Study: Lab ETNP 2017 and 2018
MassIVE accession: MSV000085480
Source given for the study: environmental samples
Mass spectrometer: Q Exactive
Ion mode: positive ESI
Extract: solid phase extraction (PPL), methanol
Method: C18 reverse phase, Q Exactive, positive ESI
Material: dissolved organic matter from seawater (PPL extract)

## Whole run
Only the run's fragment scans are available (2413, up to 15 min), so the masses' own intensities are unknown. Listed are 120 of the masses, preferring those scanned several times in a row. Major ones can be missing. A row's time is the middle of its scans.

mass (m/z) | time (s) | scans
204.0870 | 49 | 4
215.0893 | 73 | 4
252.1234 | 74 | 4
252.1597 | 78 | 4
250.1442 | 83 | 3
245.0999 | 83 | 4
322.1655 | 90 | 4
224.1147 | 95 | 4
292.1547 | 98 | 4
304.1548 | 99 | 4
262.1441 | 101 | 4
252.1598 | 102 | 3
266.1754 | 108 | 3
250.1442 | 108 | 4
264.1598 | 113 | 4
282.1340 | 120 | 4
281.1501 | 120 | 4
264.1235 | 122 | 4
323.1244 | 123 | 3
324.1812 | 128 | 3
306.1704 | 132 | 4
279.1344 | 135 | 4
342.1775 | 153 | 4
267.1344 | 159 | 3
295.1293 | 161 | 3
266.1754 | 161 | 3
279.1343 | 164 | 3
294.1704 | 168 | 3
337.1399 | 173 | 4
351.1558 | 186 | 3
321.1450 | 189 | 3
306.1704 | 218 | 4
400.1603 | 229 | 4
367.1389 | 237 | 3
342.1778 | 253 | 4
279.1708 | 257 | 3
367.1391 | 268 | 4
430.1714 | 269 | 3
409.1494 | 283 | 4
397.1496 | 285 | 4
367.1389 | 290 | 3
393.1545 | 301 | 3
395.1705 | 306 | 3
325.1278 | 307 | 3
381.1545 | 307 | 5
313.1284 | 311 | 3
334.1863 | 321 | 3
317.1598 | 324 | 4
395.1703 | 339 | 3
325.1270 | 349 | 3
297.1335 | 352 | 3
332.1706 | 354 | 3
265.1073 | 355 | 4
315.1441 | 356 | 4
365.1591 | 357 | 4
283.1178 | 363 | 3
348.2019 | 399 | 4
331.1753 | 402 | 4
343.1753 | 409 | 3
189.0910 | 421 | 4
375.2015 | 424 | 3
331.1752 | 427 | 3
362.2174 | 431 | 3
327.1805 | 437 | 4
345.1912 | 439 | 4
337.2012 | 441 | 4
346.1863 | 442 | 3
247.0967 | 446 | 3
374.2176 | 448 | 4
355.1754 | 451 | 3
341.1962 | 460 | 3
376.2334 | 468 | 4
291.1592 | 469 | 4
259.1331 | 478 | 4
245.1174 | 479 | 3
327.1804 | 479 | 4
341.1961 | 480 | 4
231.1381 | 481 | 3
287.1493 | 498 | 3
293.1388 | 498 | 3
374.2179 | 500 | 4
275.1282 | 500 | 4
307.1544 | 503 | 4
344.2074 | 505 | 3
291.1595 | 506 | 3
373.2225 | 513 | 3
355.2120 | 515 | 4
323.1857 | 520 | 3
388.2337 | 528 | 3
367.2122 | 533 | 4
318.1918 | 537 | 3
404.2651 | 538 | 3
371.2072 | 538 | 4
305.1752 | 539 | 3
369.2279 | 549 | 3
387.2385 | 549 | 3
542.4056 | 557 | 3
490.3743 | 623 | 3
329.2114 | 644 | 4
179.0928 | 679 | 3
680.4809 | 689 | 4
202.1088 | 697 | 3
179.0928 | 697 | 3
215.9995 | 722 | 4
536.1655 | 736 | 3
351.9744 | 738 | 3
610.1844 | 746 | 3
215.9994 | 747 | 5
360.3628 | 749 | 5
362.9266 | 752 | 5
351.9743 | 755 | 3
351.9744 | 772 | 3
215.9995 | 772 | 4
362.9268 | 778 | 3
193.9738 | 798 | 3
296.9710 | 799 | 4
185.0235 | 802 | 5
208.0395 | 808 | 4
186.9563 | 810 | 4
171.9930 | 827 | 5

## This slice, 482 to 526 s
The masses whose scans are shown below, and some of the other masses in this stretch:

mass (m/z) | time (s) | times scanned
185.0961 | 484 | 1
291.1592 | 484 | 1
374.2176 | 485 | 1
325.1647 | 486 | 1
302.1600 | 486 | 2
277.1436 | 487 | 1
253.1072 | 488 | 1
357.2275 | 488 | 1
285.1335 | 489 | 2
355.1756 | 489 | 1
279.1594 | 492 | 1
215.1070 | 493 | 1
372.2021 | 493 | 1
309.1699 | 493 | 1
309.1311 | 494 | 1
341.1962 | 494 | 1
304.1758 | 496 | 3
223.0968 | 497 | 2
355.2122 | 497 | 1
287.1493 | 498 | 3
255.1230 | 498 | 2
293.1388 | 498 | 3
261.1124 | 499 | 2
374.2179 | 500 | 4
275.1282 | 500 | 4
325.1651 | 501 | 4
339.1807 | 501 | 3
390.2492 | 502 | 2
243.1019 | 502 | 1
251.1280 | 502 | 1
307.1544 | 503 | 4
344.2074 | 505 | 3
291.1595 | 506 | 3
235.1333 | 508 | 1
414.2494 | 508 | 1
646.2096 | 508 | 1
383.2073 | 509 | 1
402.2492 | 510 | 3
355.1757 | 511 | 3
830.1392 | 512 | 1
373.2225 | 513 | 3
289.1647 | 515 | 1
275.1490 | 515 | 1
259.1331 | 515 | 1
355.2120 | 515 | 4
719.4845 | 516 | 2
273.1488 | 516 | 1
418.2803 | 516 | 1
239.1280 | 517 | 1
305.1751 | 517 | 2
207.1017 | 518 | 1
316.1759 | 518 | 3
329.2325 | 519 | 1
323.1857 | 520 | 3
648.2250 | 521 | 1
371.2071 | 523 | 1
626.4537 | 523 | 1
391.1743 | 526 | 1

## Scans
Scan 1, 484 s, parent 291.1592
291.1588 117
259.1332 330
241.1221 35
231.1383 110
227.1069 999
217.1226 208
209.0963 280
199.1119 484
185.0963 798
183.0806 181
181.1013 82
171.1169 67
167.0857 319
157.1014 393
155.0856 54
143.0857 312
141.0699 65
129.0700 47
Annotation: Ion formula C17H23O4+; adduct and structure open.
Assigned peaks:
- 129.0700 C10H9+
- 141.0699 C11H9+
- 143.0857 C11H11+
- 155.0856 C12H11+
- 157.1014 C12H13+
- 171.1169 C13H15+
- 181.1013 C14H13+
- 185.0963 C13H13O+
- 199.1119 C14H15O+ (C3H8O3 lost)
- 209.0963 C15H13O+
- 217.1226 C14H17O2+ (C3H6O2 lost)
- 227.1069 C15H15O2+
- 231.1383 C15H19O2+ (C2H4O2 lost)
- 259.1332 C16H19O3+ (CH4O lost)
- 291.1588 precursor

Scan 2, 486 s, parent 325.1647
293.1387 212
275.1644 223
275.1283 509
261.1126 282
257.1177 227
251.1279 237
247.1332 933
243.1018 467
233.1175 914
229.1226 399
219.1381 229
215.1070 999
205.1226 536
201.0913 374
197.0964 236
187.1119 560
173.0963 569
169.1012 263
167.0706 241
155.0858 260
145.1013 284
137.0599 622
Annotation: Ion C17H25O6+, likely [M+H]+ of C17H24O6; structure open.
Assigned peaks:
- 137.0599 C8H9O2+
- 145.1013 C11H13+
- 155.0858 C12H11+
- 167.0706 C9H11O3+
- 169.1012 C13H13+
- 173.0963 C12H13O+
- 187.1119 C13H15O+
- 197.0964 C14H13O+
- 205.1226 C13H17O2+
- 215.1070 C14H15O2+
- 219.1381 C14H19O2+
- 229.1226 C15H17O2+
- 233.1175 C14H17O3+ (C3H8O3 lost)
- 243.1018 C15H15O3+
- 247.1332 C15H19O3+ (C2H6O3 lost)
- 251.1279 C14H19O4+ (C3H6O2 lost)
- 257.1177 C16H17O3+
- 261.1126 C15H17O4+
- 275.1283 C16H19O4+
- 293.1387 C16H21O5+ (CH4O lost)

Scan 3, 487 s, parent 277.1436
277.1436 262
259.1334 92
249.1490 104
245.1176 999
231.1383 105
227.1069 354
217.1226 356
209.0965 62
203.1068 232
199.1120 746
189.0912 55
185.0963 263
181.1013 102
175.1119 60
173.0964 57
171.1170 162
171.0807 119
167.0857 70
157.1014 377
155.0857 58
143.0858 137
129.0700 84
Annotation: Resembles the [M+H]+ spectrum of Psilostachyin B (C=C1C(=O)OC2C1CCC(C)=C1CCC(=O)OC12C, m/z 263.1278); the precursor differs by +CH2. Ion C16H21O4+, neutral C16H20O4. The formula is firmer than the structure.
Assigned peaks:
- 129.0700 C10H9+
- 143.0858 C11H11+
- 155.0857 C12H11+
- 157.1014 C12H13+
- 171.1170 C13H15+
- 175.1119 C12H15O+
- 181.1013 C14H13+
- 185.0963 C13H13O+ (C3H8O3 lost)
- 189.0912 C12H13O2+ (C4H8O2 lost)
- 199.1120 C14H15O+ (C2H6O3 lost)
- 203.1068 C13H15O2+ (C3H6O2 lost)
- 217.1226 C14H17O2+ (C2H4O2 lost)
- 227.1069 C15H15O2+
- 231.1383 C15H19O2+ (CH2O2 lost)
- 245.1176 C15H17O3+ (CH4O lost)
- 259.1334 C16H19O3+ (H2O lost)
- 277.1436 precursor

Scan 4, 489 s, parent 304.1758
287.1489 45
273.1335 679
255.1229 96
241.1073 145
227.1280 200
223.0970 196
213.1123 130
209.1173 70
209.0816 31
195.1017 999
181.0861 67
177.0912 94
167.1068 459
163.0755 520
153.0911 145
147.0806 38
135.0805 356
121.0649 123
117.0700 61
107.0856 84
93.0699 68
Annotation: Ion formula C14H26NO6+; adduct and structure open.
Assigned peaks:
- 93.0699 C7H9+
- 107.0856 C8H11+
- 117.0700 C9H9+
- 121.0649 C8H9O+
- 135.0805 C9H11O+
- 153.0911 C9H13O2+
- 163.0755 C10H11O2+
- 167.1068 C10H15O2+
- 177.0912 C11H13O2+
- 195.1017 C11H15O3+
- 209.1173 C12H17O3+
- 213.1123 C11H17O4+ (C3H9NO2 lost)
- 223.0970 C12H15O4+
- 227.1280 C12H19O4+ (C2H7NO2 lost)
- 241.1073 C12H17O5+
- 255.1229 C13H19O5+
- 273.1335 C13H21O6+ (CH5N lost)
- 287.1489 C14H23O6+ (NH3 lost)

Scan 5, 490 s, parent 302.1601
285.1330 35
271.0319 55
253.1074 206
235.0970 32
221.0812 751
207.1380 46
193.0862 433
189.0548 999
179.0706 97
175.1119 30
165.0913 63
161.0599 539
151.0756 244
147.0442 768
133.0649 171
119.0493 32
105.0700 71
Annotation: Ion C14H24NO6+, likely [M+NH4]+ of C14H20O6; structure open.
Assigned peaks:
- 105.0700 C8H9+
- 133.0649 C9H9O+
- 147.0442 C9H7O2+
- 151.0756 C9H11O2+
- 161.0599 C10H9O2+
- 165.0913 C10H13O2+
- 189.0548 C11H9O3+
- 193.0862 C11H13O3+
- 207.1380 C13H19O2+ (CH5NO4 lost)
- 221.0812 C12H13O4+
- 253.1074 C13H17O5+

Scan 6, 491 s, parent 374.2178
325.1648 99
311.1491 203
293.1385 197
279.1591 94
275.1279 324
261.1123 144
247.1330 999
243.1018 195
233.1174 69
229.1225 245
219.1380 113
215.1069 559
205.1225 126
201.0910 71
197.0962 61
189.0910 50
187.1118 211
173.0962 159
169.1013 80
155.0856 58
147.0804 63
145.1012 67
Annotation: Ion C18H32NO7+, likely [M+NH4]+ of C18H28O7; structure open.
Assigned peaks:
- 145.1012 C11H13+
- 147.0804 C10H11O+
- 155.0856 C12H11+
- 169.1013 C13H13+
- 173.0962 C12H13O+
- 187.1118 C13H15O+
- 189.0910 C12H13O2+
- 197.0962 C14H13O+
- 201.0910 C13H13O2+
- 205.1225 C13H17O2+
- 229.1225 C15H17O2+
- 243.1018 C15H15O3+
- 247.1330 C15H19O3+
- 261.1123 C15H17O4+
- 275.1279 C16H19O4+
- 279.1591 C16H23O4+
- 293.1385 C16H21O5+
- 311.1491 C16H23O6+
- 325.1648 C17H25O6+

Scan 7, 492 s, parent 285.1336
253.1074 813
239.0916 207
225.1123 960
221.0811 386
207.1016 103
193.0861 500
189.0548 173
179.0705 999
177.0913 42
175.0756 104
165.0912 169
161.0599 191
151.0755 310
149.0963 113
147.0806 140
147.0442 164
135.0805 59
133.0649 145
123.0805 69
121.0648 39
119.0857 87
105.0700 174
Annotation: Ion C14H21O6+, likely [M+H]+ of C14H20O6; structure open.
Assigned peaks:
- 105.0700 C8H9+
- 119.0857 C9H11+
- 123.0805 C8H11O+
- 133.0649 C9H9O+
- 135.0805 C9H11O+
- 147.0442 C9H7O2+
- 147.0806 C10H11O+
- 149.0963 C10H13O+
- 151.0755 C9H11O2+
- 165.0912 C10H13O2+
- 175.0756 C11H11O2+
- 177.0913 C11H13O2+
- 179.0705 C10H11O3+
- 189.0548 C11H9O3+
- 193.0861 C11H13O3+ (C3H8O3 lost)
- 207.1016 C12H15O3+ (C2H6O3 lost)
- 221.0811 C12H13O4+
- 225.1123 C12H17O4+ (C2H4O2 lost)
- 239.0916 C12H15O5+ (C2H6O lost)
- 253.1074 C13H17O5+ (CH4O lost)

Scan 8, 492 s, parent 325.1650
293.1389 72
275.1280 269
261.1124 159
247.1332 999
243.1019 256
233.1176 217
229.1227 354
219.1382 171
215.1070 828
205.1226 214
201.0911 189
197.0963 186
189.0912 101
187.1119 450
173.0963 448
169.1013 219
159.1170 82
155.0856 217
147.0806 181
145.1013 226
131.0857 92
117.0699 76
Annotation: Ion C17H25O6+, likely [M+H]+ of C17H24O6; structure open.
Assigned peaks:
- 117.0699 C9H9+
- 131.0857 C10H11+
- 145.1013 C11H13+
- 147.0806 C10H11O+
- 155.0856 C12H11+
- 159.1170 C12H15+
- 169.1013 C13H13+
- 173.0963 C12H13O+
- 187.1119 C13H15O+
- 189.0912 C12H13O2+
- 197.0963 C14H13O+
- 205.1226 C13H17O2+
- 215.1070 C14H15O2+
- 219.1382 C14H19O2+
- 229.1227 C15H17O2+
- 233.1176 C14H17O3+ (C3H8O3 lost)
- 243.1019 C15H15O3+
- 247.1332 C15H19O3+ (C2H6O3 lost)
- 261.1124 C15H17O4+
- 275.1280 C16H19O4+
- 293.1389 C16H21O5+ (CH4O lost)

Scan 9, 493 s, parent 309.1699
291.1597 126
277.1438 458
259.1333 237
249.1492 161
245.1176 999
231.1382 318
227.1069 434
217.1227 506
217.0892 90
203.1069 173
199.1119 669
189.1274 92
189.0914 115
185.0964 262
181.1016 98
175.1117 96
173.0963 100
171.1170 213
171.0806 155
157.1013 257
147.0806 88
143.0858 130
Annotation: Ion formula C17H25O5+; adduct and structure open.
Assigned peaks:
- 143.0858 C11H11+
- 147.0806 C10H11O+
- 157.1013 C12H13+
- 171.1170 C13H15+
- 173.0963 C12H13O+
- 175.1117 C12H15O+
- 181.1016 C14H13+
- 189.0914 C12H13O2+
- 189.1274 C13H17O+
- 199.1119 C14H15O+
- 203.1069 C13H15O2+
- 217.1227 C14H17O2+ (C3H8O3 lost)
- 227.1069 C15H15O2+
- 231.1382 C15H19O2+ (C2H6O3 lost)
- 245.1176 C15H17O3+
- 249.1492 C15H21O3+ (C2H4O2 lost)
- 259.1333 C16H19O3+
- 277.1438 C16H21O4+ (CH4O lost)
- 291.1597 C17H23O4+ (H2O lost)

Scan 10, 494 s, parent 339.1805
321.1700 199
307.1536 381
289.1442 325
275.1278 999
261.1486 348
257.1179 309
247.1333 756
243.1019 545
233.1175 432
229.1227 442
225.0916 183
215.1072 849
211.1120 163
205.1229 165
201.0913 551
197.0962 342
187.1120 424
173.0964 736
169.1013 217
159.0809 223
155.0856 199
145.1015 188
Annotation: Ion C18H27O6+, likely [M+H]+ of C18H26O6; structure open.
Assigned peaks:
- 145.1015 C11H13+
- 155.0856 C12H11+
- 159.0809 C11H11O+
- 169.1013 C13H13+
- 173.0964 C12H13O+
- 187.1120 C13H15O+
- 205.1229 C13H17O2+
- 211.1120 C15H15O+
- 225.0916 C15H13O2+
- 229.1227 C15H17O2+
- 233.1175 C14H17O3+
- 243.1019 C15H15O3+
- 247.1333 C15H19O3+ (C3H8O3 lost)
- 257.1179 C16H17O3+
- 261.1486 C16H21O3+ (C2H6O3 lost)
- 275.1278 C16H19O4+
- 289.1442 C17H21O4+
- 307.1536 C17H23O5+ (CH4O lost)
- 321.1700 C18H25O5+ (H2O lost)

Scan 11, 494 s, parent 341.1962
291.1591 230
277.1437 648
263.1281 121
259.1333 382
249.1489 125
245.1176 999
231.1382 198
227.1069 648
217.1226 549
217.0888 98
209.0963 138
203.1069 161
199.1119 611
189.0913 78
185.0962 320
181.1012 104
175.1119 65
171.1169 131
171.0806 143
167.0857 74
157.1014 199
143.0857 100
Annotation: Ion C18H29O6+, likely [M+H]+ of C18H28O6; structure open.
Assigned peaks:
- 143.0857 C11H11+
- 157.1014 C12H13+
- 167.0857 C13H11+
- 171.0806 C12H11O+
- 171.1169 C13H15+
- 175.1119 C12H15O+
- 181.1012 C14H13+
- 185.0962 C13H13O+
- 209.0963 C15H13O+
- 227.1069 C15H15O2+
- 231.1382 C15H19O2+
- 245.1176 C15H17O3+
- 249.1489 C15H21O3+ (C3H8O3 lost)
- 259.1333 C16H19O3+
- 263.1281 C15H19O4+
- 277.1437 C16H21O4+
- 291.1591 C17H23O4+

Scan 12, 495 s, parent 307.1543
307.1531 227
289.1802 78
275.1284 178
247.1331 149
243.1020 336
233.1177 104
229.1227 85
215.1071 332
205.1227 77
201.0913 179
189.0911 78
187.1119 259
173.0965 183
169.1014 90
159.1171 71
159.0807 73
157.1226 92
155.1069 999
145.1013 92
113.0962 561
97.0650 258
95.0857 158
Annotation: Ion formula C17H23O5+; adduct and structure open.
Assigned peaks:
- 95.0857 C7H11+
- 97.0650 C6H9O+
- 113.0962 C7H13O+
- 145.1013 C11H13+
- 155.1069 C9H15O2+
- 157.1226 C9H17O2+
- 159.0807 C11H11O+
- 159.1171 C12H15+
- 169.1014 C13H13+
- 173.0965 C12H13O+
- 187.1119 C13H15O+
- 189.0911 C12H13O2+
- 201.0913 C13H13O2+
- 205.1227 C13H17O2+
- 215.1071 C14H15O2+ (C3H8O3 lost)
- 229.1227 C15H17O2+ (C2H6O3 lost)
- 233.1177 C14H17O3+ (C3H6O2 lost)
- 243.1020 C15H15O3+
- 247.1331 C15H19O3+ (C2H4O2 lost)
- 275.1284 C16H19O4+ (CH4O lost)
- 307.1531 precursor

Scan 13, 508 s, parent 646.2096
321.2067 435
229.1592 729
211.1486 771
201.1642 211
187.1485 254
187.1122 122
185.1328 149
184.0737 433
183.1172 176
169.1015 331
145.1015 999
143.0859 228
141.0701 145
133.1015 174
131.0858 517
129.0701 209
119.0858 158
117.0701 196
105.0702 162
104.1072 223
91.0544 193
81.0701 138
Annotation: Low-mass fragments fit 169.1015 C13H13+, 145.1015 C11H13+, 143.0859 C11H11+, 141.0701 C11H9+, 133.1015 C10H13+, 131.0858 C10H11+, 129.0701 C10H9+, 119.0858 C9H11+, 117.0701 C9H9+, 105.0702 C8H9+, 104.1072 C5H14NO+, 91.0544 C7H7+, 81.0701 C6H9+. Possible markers: 104.1072 (choline), 91.0544 (benzyl or tropylium). Candidate ion formulas, none certain: C26H36N3O16+ 0.26; C24H41NO17P+ 0.10.

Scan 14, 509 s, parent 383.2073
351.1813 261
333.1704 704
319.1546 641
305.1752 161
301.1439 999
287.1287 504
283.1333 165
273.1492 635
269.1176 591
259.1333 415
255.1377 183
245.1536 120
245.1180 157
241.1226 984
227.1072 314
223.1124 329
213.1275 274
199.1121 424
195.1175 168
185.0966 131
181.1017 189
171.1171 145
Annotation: Ion formula probably C20H31O7+.
Assigned peaks:
- 171.1171 C13H15+
- 181.1017 C14H13+
- 185.0966 C13H13O+
- 195.1175 C15H15+
- 199.1121 C14H15O+
- 245.1536 C16H21O2+
- 255.1377 C17H19O2+
- 269.1176 C17H17O3+
- 273.1492 C17H21O3+
- 283.1333 C18H19O3+
- 287.1287 C17H19O4+
- 301.1439 C18H21O4+
- 305.1752 C18H25O4+ (C2H6O3 lost)
- 319.1546 C18H23O5+
- 333.1704 C19H25O5+
- 351.1813 C19H27O6+ (CH4O lost)

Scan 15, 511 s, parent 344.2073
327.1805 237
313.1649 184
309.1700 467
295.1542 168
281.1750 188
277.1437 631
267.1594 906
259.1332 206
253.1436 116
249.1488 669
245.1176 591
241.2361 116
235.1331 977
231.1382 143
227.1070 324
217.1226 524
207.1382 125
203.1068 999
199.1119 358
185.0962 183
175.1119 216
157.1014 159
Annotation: Ion C17H30NO6+, likely [M+NH4]+ of C17H26O6; structure open.
Assigned peaks:
- 157.1014 C12H13+
- 175.1119 C12H15O+
- 185.0962 C13H13O+
- 199.1119 C14H15O+
- 207.1382 C13H19O2+
- 217.1226 C14H17O2+
- 227.1070 C15H15O2+
- 231.1382 C15H19O2+
- 235.1331 C14H19O3+
- 245.1176 C15H17O3+
- 249.1488 C15H21O3+
- 253.1436 C14H21O4+ (C3H9NO2 lost)
- 259.1332 C16H19O3+
- 267.1594 C15H23O4+ (C2H7NO2 lost)
- 277.1437 C16H21O4+
- 281.1750 C16H25O4+ (CH5NO2 lost)
- 295.1542 C16H23O5+
- 309.1700 C17H25O5+ (H2O + NH3 lost)
- 313.1649 C16H25O6+ (CH5N lost)
- 327.1805 C17H27O6+ (NH3 lost)

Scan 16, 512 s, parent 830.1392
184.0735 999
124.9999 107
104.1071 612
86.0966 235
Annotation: Low-mass fragments fit 104.1071 C5H14NO+, 86.0966 C5H12N+. Possible markers: 104.1071 (choline).

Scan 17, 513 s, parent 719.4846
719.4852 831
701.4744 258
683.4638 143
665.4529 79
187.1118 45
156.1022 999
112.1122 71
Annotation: Ion formula probably C40H67N2O9+.
Assigned peaks:
- 112.1122 C7H14N+
- 156.1022 C8H14NO2+
- 187.1118 C13H15O+
- 665.4529 C40H61N2O6+ (3 H2O lost)
- 683.4638 C40H63N2O7+ (2 H2O lost)
- 701.4744 C40H65N2O8+ (H2O lost)
- 719.4852 precursor

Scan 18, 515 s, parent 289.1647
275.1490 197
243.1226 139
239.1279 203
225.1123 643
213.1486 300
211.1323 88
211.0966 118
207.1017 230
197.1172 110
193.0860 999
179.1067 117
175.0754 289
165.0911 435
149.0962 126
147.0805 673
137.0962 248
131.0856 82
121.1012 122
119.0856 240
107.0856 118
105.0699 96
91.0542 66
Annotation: Tentatively trimethyl octane-1,1,8-tricarboxylate, COC(=O)CCCCCCCC(C(=O)OC)C(=O)OC or a related isomer (C14H24O6, [M+H]+). Likely class: Fatty Acyls.
Chance of each structure for C14H24O6 [M+H]+:
- 0.13 trimethyl octane-1,1,8-tricarboxylate, COC(=O)CCCCCCCC(C(=O)OC)C(=O)OC
- 0.87 none of these
Assigned peaks:
- 91.0542 C7H7+
- 105.0699 C8H9+
- 107.0856 C8H11+
- 119.0856 C9H11+
- 121.1012 C9H13+
- 131.0856 C10H11+
- 137.0962 C9H13O+
- 147.0805 C10H11O+
- 149.0962 C10H13O+
- 175.0754 C11H11O2+
- 179.1067 C11H15O2+
- 193.0860 C11H13O3+
- 197.1172 C11H17O3+ (C3H8O3 lost)
- 207.1017 C12H15O3+
- 211.0966 C11H15O4+
- 211.1323 C12H19O3+ (C2H6O3 lost)
- 213.1486 C12H21O3+ (C2H4O3 lost)
- 225.1123 C12H17O4+
- 239.1279 C13H19O4+
- 243.1226 C12H19O5+ (C2H6O lost)
- 275.1490 C13H23O6+ (CH2 lost)

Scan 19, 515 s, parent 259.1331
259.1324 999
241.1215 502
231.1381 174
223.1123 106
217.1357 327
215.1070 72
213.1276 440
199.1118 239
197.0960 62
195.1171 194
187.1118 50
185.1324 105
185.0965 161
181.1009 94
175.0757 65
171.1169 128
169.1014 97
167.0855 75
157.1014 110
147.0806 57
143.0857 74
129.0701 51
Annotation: Ion formula C16H19O3+; adduct and structure open.
Assigned peaks:
- 129.0701 C10H9+
- 143.0857 C11H11+
- 147.0806 C10H11O+
- 157.1014 C12H13+
- 167.0855 C13H11+ (C3H8O3 lost)
- 169.1014 C13H13+ (C3H6O3 lost)
- 171.1169 C13H15+ (C3H4O3 lost)
- 175.0757 C11H11O2+ (C5H8O lost)
- 181.1009 C14H13+ (C2H6O3 lost)
- 185.0965 C13H13O+ (C3H6O2 lost)
- 185.1324 C14H17+ (C2H2O3 lost)
- 187.1118 C13H15O+ (C3H4O2 lost)
- 195.1171 C15H15+ (CH2O2 + H2O lost)
- 197.0960 C14H13O+ (C2H6O2 lost)
- 199.1118 C14H15O+ (C2H4O2 lost)
- 213.1276 C15H17O+ (CH2O2 lost)
- 215.1070 C14H15O2+ (C2H4O lost)
- 223.1123 C16H15O+ (2 H2O lost)
- 231.1381 C15H19O2+ (CO lost)
- 259.1324 precursor

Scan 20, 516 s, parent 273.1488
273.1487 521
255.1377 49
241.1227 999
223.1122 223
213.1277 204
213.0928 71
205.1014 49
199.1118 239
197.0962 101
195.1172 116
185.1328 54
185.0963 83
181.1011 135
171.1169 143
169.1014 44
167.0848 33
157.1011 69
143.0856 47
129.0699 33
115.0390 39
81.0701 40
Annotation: Ion formula C17H21O3+; adduct and structure open.
Assigned peaks:
- 81.0701 C6H9+
- 143.0856 C11H11+
- 157.1011 C12H13+
- 169.1014 C13H13+
- 171.1169 C13H15+
- 181.1011 C14H13+ (C3H8O3 lost)
- 185.0963 C13H13O+ (C4H8O2 lost)
- 185.1328 C14H17+ (C3H4O3 lost)
- 195.1172 C15H15+ (C2H6O3 lost)
- 197.0962 C14H13O+ (C3H8O2 lost)
- 199.1118 C14H15O+ (C3H6O2 lost)
- 205.1014 C16H13+
- 213.1277 C15H17O+ (C2H4O2 lost)
- 223.1122 C16H15O+
- 241.1227 C16H17O2+ (CH4O lost)
- 255.1377 C17H19O2+ (H2O lost)
- 273.1487 precursor

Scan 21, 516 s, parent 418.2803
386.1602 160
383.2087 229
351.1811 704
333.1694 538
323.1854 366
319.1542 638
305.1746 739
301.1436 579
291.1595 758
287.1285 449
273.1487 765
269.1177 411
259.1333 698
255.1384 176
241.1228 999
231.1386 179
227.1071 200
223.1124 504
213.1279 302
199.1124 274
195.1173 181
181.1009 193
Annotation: Ion formula C21H40NO7+; adduct and structure open. A better scan would help confirm this. Some main peaks are unassigned, so the spectrum may be mixed.

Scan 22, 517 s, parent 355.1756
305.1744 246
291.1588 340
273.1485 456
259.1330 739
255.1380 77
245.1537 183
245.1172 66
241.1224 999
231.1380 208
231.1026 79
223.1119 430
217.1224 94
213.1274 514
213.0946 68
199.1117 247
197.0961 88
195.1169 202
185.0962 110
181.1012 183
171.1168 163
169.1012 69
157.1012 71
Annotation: Ion C18H27O7+, likely [M+H]+ of C18H26O7; structure open.
Assigned peaks:
- 157.1012 C12H13+
- 169.1012 C13H13+
- 171.1168 C13H15+
- 181.1012 C14H13+
- 185.0962 C13H13O+
- 195.1169 C15H15+
- 213.1274 C15H17O+
- 217.1224 C14H17O2+
- 223.1119 C16H15O+
- 231.1380 C15H19O2+
- 241.1224 C16H17O2+
- 245.1172 C15H17O3+
- 245.1537 C16H21O2+
- 255.1380 C17H19O2+
- 259.1330 C16H19O3+
- 273.1485 C17H21O3+
- 291.1588 C17H23O4+ (CH2O2 + H2O lost)

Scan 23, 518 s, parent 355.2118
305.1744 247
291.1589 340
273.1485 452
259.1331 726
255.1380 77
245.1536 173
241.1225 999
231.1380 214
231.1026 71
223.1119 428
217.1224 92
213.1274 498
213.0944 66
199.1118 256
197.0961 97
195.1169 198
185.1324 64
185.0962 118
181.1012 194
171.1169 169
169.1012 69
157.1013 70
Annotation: Ion C19H31O6+, likely [M+H]+ of C19H30O6; structure open.
Assigned peaks:
- 157.1013 C12H13+
- 169.1012 C13H13+
- 171.1169 C13H15+
- 181.1012 C14H13+
- 185.0962 C13H13O+
- 185.1324 C14H17+
- 195.1169 C15H15+
- 223.1119 C16H15O+
- 241.1225 C16H17O2+
- 245.1536 C16H21O2+
- 255.1380 C17H19O2+
- 259.1331 C16H19O3+
- 273.1485 C17H21O3+
- 291.1589 C17H23O4+
- 305.1744 C18H25O4+

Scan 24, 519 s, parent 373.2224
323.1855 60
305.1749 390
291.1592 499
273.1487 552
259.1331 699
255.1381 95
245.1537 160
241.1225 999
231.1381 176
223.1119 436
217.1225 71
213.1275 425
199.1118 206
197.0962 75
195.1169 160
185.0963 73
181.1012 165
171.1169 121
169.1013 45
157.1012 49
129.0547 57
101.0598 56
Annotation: Ion C19H33O7+, likely [M+H]+ of C19H32O7; structure open.
Assigned peaks:
- 101.0598 C5H9O2+
- 129.0547 C6H9O3+
- 157.1012 C12H13+
- 169.1013 C13H13+
- 171.1169 C13H15+
- 181.1012 C14H13+
- 185.0963 C13H13O+
- 195.1169 C15H15+
- 197.0962 C14H13O+
- 199.1118 C14H15O+
- 241.1225 C16H17O2+
- 245.1537 C16H21O2+
- 255.1381 C17H19O2+
- 259.1331 C16H19O3+
- 273.1487 C17H21O3+
- 291.1592 C17H23O4+
- 305.1749 C18H25O4+
- 323.1855 C18H27O5+

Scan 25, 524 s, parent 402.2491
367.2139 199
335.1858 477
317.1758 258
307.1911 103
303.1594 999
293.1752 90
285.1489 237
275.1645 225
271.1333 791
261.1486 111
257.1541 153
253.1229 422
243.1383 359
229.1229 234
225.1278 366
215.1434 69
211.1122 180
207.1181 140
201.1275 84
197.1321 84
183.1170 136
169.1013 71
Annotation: Ion C20H36NO7+, likely [M+NH4]+ of C20H32O7; structure open.
Assigned peaks:
- 169.1013 C13H13+
- 183.1170 C14H15+
- 197.1321 C15H17+
- 201.1275 C14H17O+
- 207.1181 C16H15+
- 211.1122 C15H15O+
- 215.1434 C15H19O+
- 257.1541 C17H21O2+
- 271.1333 C17H19O3+
- 275.1645 C17H23O3+
- 285.1489 C18H21O3+
- 293.1752 C17H25O4+
- 303.1594 C18H23O4+
- 307.1911 C18H27O4+
- 317.1758 C19H25O4+
- 335.1858 C19H27O5+

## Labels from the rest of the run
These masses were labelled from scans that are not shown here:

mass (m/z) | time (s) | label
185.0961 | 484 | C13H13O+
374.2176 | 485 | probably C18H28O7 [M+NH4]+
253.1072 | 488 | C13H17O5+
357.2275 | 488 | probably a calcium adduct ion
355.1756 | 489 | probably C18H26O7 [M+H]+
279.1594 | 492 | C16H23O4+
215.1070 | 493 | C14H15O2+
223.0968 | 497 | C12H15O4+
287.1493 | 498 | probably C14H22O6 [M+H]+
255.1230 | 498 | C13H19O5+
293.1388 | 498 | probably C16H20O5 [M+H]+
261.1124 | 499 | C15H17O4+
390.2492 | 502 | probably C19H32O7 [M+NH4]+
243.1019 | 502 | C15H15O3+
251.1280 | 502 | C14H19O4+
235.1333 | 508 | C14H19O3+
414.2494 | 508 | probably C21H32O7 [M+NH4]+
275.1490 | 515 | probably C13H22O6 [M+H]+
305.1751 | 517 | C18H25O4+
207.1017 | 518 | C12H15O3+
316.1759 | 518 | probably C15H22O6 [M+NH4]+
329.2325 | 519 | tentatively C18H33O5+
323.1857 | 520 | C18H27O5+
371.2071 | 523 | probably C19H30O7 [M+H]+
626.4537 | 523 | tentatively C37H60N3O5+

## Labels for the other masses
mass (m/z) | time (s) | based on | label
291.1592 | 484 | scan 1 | C17H23O4+
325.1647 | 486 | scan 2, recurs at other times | probably C17H24O6 [M+H]+ (perhaps background, or a peak's tail)
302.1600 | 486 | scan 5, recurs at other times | probably C14H20O6 [M+NH4]+ (perhaps background, or a peak's tail)
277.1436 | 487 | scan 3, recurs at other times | probably C16H20O4 [M+H]+ (perhaps background, or a peak's tail)
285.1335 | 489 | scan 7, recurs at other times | probably C14H20O6 [M+H]+ (perhaps background, or a peak's tail)
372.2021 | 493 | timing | probably [M+NH4]+ of the molecule that gives 355.1756 (C18H26O7)
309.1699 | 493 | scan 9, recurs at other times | C17H25O5+ (perhaps background, or a peak's tail)
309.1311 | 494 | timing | probably [M+Na]+ of the molecule that gives 287.1493 (C14H22O6)
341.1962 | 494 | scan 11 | probably C18H28O6 [M+H]+
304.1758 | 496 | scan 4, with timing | probably [M+NH4]+ of the molecule that gives 287.1493 (C14H22O6)
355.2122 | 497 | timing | probably [M+H-H2O]+ of the molecule that gives 390.2492 (C19H32O7)
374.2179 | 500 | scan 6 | probably C18H28O7 [M+NH4]+
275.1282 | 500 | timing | probably [M+H-H2O]+ of the molecule that gives 293.1388 (C16H20O5)
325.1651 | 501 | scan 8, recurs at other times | probably C17H24O6 [M+H]+ (perhaps background, or a peak's tail)
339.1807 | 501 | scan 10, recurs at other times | probably C18H26O6 [M+H]+ (perhaps background, or a peak's tail)
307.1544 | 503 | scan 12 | C17H23O5+
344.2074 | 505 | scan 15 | probably C17H26O6 [M+NH4]+
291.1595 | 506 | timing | probably [M+H-2H2O]+ of the molecule that gives 344.2074 (C17H26O6)
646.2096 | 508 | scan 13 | unassigned
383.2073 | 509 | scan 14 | tentatively C20H31O7+
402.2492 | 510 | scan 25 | probably C20H32O7 [M+NH4]+
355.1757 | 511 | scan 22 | probably C18H26O7 [M+H]+
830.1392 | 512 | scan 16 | unassigned
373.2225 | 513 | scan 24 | probably C19H32O7 [M+H]+
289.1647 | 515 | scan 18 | tentatively trimethyl octane-1,1,8-tricarboxylate or an isomer, C14H24O6 [M+H]+, usually a lab contaminant
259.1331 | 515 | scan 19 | C16H19O3+
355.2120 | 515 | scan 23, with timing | probably [M+H-H2O]+ of the molecule that gives 373.2225 (C19H32O7)
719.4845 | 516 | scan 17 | tentatively C40H67N2O9+
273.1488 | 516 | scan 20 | C17H21O3+
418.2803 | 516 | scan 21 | probably C21H40NO7+ (the spectrum may be mixed)
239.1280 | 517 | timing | probably [M+H-2H2O]+ of the molecule that gives 275.1490 (C13H22O6)
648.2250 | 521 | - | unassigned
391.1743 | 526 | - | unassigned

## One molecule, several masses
- At 489 s, 2 masses probably come from one molecule, C18H26O7: 355.1756 [M+H]+ and 372.2021 [M+NH4]+.
- At 498 s, 3 masses probably come from one molecule, C14H22O6: 287.1493 [M+H]+, 309.1311 [M+Na]+ and 304.1758 [M+NH4]+.
- At 498 s, 2 masses probably come from one molecule, C16H20O5: 293.1388 [M+H]+ and 275.1282 [M+H-H2O]+.
- At 502 s, 2 masses probably come from one molecule, C19H32O7: 390.2492 [M+NH4]+ and 355.2122 [M+H-H2O]+.
- At 505 s, 2 masses probably come from one molecule, C17H26O6: 344.2074 [M+NH4]+ and 291.1595 [M+H-2H2O]+.
- At 513 s, 2 masses probably come from one molecule, C19H32O7: 373.2225 [M+H]+ and 355.2120 [M+H-H2O]+.
- At 515 s, 2 masses probably come from one molecule, C13H22O6: 275.1490 [M+H]+ and 239.1280 [M+H-2H2O]+.